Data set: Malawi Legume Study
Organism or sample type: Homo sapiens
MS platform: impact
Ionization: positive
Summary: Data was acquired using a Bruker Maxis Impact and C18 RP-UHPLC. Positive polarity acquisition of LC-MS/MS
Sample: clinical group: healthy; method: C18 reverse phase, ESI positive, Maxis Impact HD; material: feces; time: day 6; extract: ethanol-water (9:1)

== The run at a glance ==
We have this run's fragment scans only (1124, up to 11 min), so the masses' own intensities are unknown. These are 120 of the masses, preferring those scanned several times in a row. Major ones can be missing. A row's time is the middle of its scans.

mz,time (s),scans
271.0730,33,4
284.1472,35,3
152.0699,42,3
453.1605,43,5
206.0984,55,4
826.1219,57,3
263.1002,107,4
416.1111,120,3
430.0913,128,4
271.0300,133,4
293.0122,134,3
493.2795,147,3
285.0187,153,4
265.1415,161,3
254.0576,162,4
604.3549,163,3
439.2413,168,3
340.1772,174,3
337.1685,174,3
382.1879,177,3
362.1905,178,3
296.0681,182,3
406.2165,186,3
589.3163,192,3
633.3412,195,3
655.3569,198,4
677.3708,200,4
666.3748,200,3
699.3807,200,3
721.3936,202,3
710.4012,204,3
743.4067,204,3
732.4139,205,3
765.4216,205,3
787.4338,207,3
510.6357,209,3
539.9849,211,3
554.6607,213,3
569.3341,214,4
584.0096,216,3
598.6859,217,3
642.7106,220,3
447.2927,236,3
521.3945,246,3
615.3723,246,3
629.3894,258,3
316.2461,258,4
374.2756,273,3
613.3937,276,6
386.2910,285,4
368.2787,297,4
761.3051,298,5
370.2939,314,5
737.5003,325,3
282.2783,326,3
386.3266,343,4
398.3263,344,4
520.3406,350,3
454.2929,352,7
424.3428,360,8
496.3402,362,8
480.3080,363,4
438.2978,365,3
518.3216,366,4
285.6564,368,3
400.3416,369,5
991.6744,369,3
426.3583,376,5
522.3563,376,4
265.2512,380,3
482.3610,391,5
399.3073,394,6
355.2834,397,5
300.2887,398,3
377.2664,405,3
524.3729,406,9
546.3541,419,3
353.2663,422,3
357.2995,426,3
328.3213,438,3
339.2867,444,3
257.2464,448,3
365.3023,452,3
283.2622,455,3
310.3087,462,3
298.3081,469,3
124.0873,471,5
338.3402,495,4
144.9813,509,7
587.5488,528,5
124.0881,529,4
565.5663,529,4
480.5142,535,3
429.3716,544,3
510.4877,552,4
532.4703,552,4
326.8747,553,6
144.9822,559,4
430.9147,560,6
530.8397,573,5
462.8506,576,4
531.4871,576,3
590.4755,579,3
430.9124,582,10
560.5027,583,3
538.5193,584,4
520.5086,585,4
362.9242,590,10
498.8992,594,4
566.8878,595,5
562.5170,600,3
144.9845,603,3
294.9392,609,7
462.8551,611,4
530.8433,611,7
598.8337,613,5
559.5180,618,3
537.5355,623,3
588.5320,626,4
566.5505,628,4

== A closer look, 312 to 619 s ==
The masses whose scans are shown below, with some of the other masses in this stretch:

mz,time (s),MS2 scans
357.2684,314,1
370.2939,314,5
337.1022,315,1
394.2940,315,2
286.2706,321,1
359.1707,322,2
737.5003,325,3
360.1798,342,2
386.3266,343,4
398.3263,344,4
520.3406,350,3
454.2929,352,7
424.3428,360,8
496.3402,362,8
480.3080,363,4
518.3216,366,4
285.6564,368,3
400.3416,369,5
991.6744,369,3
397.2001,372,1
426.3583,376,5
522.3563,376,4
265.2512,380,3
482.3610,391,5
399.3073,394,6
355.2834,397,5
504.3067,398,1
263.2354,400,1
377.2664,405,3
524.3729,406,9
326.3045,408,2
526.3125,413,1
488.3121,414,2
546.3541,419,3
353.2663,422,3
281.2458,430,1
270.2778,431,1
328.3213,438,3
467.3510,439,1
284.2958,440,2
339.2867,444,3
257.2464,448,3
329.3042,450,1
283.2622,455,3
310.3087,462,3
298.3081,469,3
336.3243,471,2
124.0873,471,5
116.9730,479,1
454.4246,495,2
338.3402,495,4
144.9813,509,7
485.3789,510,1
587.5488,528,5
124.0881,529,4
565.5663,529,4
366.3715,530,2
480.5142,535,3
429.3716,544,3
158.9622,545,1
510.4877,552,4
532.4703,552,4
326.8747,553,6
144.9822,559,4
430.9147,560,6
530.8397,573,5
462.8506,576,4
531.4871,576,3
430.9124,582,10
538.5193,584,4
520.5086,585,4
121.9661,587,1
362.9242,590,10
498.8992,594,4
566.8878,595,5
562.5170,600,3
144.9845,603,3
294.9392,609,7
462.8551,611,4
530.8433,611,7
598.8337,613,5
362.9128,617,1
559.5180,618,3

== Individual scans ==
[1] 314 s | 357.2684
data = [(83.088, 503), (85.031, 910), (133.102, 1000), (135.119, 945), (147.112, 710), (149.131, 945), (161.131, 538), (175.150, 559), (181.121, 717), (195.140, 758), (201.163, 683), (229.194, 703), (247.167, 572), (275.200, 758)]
By mass alone: 133.102 C10H13+.

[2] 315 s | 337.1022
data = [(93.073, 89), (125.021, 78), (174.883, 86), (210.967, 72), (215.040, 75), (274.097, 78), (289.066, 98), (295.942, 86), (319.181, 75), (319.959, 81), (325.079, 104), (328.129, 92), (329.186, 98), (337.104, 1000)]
Ion formula probably C18H18NaO5+. Another ion of the same compound would help confirm this.

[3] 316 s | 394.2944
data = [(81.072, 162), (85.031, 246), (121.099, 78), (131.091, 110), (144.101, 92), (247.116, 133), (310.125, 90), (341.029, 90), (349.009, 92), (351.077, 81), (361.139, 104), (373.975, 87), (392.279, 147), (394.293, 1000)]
Ion formula probably C23H40NO4+. A better scan would help confirm this.

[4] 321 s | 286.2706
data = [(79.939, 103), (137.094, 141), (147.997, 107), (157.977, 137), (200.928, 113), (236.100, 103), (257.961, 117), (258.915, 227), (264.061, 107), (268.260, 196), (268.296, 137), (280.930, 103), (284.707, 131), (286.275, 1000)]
Mass differences fit H2O to 268.260.

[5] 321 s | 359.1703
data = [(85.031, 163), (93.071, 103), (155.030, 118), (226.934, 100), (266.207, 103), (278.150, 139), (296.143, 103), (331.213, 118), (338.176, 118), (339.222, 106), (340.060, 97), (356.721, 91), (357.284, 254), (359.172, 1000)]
By mass alone: 93.071 C7H9+.

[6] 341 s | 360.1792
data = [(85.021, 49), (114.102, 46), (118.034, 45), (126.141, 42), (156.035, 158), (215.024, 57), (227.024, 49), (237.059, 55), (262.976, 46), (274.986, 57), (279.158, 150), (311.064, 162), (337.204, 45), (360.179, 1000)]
By mass alone: 114.102 C5H12N3+.

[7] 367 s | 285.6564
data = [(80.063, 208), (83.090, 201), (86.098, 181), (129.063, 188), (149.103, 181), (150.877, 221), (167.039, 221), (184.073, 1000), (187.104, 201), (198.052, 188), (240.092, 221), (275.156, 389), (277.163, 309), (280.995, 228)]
Unknown.

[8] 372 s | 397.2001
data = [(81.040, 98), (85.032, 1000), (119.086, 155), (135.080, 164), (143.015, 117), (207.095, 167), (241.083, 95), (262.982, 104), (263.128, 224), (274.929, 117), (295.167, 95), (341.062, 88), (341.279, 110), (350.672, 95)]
Ion formula probably C24H29O5+. A better scan would help confirm this. Some main peaks are unassigned, so the spectrum may be mixed.

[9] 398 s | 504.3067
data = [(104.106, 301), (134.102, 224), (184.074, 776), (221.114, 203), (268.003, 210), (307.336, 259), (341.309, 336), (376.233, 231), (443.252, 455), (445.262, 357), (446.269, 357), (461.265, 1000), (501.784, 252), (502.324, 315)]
Tentatively the lipid LPE 18:0 (C23H48NO7P, [M+Na]+).

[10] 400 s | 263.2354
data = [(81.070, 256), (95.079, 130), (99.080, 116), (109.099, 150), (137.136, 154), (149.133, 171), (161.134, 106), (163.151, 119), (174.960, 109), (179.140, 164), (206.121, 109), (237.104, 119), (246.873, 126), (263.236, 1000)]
Ion formula C18H31O+; adduct and structure open. A better scan would help confirm this.

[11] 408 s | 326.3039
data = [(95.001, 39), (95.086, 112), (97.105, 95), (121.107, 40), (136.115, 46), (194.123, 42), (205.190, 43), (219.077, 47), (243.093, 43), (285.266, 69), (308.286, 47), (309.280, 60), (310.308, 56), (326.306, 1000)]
Ion formula probably C20H40NO2+.

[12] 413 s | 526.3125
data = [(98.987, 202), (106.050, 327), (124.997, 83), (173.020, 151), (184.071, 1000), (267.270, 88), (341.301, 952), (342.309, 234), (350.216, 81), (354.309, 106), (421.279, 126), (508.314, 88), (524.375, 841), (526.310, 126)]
Likely the lipid LPS 18:0 (C24H48NO9P, [M+H]+). Confidence 0.85.
Fragment ions:
526.310 C24H49NO9P+ precursor
341.301 C21H41O3+ loss of C3H8NO6P
173.020 C3H10O6P+
106.050 C3H8NO3+

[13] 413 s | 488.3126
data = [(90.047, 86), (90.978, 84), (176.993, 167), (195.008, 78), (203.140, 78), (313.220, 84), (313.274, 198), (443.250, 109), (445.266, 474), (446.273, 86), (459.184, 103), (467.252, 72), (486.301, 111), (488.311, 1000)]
Ion formula probably C23H48NNaO6P+. A better scan would help confirm this.

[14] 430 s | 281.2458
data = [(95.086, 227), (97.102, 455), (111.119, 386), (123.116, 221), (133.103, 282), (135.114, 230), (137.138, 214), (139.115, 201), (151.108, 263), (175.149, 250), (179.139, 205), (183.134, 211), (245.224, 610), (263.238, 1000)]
Ion formula probably C18H33O2+.

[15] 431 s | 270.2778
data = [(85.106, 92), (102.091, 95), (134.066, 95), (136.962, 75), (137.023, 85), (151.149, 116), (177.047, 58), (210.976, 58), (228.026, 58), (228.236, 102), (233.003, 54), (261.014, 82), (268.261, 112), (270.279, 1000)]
Ion formula probably C17H36NO+. A better scan would help confirm this.

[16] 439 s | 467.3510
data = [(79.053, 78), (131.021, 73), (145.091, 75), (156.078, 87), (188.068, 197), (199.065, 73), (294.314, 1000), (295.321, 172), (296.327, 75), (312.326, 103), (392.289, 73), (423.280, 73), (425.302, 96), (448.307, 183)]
Ion formula C29H48NaO3+; adduct and structure open. Another ion of the same compound would help confirm this.

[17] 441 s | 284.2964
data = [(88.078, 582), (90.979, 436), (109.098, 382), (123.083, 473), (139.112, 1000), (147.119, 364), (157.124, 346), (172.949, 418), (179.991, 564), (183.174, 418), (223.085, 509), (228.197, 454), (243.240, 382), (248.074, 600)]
Ion formula probably C18H38NO+. A better scan would help confirm this.

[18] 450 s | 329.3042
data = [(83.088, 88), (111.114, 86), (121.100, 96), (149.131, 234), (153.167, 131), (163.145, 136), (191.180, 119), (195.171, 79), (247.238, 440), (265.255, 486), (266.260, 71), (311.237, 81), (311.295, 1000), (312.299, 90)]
Ion C20H41O3+, likely [M+H]+ of C20H40O3; structure open.

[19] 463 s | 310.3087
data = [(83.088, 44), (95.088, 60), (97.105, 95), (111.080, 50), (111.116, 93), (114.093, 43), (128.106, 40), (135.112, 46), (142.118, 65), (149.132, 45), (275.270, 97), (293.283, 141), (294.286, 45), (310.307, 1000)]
Tentatively the lipid FA 20:1 amide (C20H39NO, [M+H]+).

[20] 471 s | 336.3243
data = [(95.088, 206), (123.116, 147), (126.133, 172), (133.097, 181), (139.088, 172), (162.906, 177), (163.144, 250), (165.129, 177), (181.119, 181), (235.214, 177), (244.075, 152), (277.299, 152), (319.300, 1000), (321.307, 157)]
Formula candidates: C22H42NO+, score 0.30.

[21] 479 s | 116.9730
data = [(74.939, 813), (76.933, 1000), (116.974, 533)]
Reads as inorganic or metal-containing ion. Confidence 0.80.

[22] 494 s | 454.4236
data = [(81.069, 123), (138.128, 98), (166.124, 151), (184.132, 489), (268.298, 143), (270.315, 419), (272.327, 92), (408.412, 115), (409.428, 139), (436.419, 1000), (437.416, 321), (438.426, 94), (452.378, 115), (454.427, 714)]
Ion formula probably C28H56NO3+. A better scan would help confirm this.

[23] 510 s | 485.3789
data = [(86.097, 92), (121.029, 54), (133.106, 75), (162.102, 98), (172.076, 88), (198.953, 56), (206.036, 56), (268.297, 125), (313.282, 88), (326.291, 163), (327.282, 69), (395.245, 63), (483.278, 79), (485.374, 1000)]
By mass alone: 86.097 C5H12N+. Possible markers: 86.097 (leucine or isoleucine immonium).

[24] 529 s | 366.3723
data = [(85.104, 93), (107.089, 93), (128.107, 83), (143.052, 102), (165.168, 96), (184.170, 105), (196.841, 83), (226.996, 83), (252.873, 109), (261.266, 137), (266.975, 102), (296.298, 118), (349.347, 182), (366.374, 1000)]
Ion formula probably C24H48NO+.

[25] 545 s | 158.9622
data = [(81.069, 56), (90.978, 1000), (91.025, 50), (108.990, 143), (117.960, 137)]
Reads as salt cluster ion. Confidence 0.80.

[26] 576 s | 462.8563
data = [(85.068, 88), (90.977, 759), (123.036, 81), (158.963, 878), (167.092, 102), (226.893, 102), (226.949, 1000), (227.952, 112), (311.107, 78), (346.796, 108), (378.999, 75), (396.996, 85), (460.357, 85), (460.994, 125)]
Reads as inorganic or metal-containing ion. Confidence 0.80.

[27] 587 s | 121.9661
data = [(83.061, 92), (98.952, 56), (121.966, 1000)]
Reads as inorganic or metal-containing ion. A better scan would help confirm this. Confidence 0.52.

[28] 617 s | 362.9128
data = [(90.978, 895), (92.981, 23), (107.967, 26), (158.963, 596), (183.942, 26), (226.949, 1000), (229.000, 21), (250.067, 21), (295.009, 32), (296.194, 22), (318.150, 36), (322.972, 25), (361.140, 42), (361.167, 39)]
Reads as inorganic or metal-containing ion. Confidence 0.80.

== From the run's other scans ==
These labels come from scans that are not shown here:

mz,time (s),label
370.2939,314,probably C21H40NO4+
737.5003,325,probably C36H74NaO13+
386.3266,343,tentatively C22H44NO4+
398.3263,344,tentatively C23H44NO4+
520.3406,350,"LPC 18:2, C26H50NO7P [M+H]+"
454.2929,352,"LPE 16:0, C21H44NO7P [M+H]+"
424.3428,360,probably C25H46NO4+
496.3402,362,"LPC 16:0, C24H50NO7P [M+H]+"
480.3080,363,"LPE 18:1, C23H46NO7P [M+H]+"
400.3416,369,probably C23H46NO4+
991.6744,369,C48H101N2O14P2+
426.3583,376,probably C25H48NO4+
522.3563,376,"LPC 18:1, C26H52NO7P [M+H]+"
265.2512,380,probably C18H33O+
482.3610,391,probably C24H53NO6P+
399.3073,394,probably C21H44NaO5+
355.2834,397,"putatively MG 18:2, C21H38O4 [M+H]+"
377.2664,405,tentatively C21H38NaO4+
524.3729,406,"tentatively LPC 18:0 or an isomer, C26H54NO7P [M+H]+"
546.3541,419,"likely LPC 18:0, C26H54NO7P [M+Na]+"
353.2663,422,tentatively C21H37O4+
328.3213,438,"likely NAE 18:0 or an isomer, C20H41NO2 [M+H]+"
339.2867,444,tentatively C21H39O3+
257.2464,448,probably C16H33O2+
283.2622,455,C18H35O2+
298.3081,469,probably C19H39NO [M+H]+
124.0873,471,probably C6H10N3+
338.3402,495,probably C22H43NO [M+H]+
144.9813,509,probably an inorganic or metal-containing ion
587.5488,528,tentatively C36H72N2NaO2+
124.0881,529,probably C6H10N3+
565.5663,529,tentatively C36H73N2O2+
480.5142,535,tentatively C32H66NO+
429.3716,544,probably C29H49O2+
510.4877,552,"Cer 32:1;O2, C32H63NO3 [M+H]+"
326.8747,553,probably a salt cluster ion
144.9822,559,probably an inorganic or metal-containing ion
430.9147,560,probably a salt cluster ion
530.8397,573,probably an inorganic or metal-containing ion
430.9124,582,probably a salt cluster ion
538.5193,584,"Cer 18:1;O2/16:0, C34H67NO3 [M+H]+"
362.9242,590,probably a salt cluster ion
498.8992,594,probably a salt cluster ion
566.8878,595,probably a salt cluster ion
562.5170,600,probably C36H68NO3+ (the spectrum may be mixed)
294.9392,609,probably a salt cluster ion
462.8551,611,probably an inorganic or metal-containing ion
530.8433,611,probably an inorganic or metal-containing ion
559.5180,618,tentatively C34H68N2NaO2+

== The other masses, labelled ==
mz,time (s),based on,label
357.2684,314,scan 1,unlabelled
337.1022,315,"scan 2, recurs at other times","tentatively C18H18NaO5+ (perhaps background, or a peak's tail)"
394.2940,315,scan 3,tentatively C23H40NO4+
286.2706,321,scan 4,unlabelled
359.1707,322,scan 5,unlabelled
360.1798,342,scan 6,unlabelled
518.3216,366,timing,probably [M+Na]+ of the molecule that gives 496.3402 (LPC 16:0)
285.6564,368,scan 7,unlabelled
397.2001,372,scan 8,tentatively C24H29O5+ (the spectrum may be mixed)
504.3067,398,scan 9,"tentatively LPE 18:0, C23H48NO7P [M+Na]+"
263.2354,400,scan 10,probably C18H31O+
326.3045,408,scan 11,tentatively C20H40NO2+
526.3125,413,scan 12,"likely LPS 18:0, C24H48NO9P [M+H]+"
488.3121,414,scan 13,tentatively C23H48NNaO6P+
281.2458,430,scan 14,tentatively C18H33O2+
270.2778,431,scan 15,tentatively C17H36NO+
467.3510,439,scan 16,probably C29H48NaO3+
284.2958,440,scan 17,tentatively C18H38NO+
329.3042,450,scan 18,probably C20H40O3 [M+H]+
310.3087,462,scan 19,"tentatively FA 20:1 amide, C20H39NO [M+H]+"
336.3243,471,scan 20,unlabelled
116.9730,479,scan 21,probably an inorganic or metal-containing ion
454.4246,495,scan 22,tentatively C28H56NO3+
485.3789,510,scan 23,unlabelled
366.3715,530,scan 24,tentatively C24H48NO+
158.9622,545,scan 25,probably a salt cluster ion
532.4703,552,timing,probably [M+Na]+ of the molecule that gives 510.4877 (Cer 32:1;O2)
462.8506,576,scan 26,probably an inorganic or metal-containing ion
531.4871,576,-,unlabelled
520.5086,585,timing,probably [M+H-H2O]+ of the molecule that gives 538.5193 (Cer 18:1;O2/16:0)
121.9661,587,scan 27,probably an inorganic or metal-containing ion
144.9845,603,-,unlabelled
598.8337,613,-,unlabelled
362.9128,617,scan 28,probably an inorganic or metal-containing ion

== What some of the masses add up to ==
- At 362 s, 2 masses probably come from one molecule, LPC 16:0 (C24H50NO7P): 496.3402 [M+H]+ and 518.3216 [M+Na]+.
- At 552 s, 2 masses probably come from one molecule, Cer 32:1;O2 (C32H63NO3): 510.4877 [M+H]+ and 532.4703 [M+Na]+.
- At 584 s, 2 masses probably come from one molecule, Cer 18:1;O2/16:0 (C34H67NO3): 538.5193 [M+H]+ and 520.5086 [M+H-H2O]+.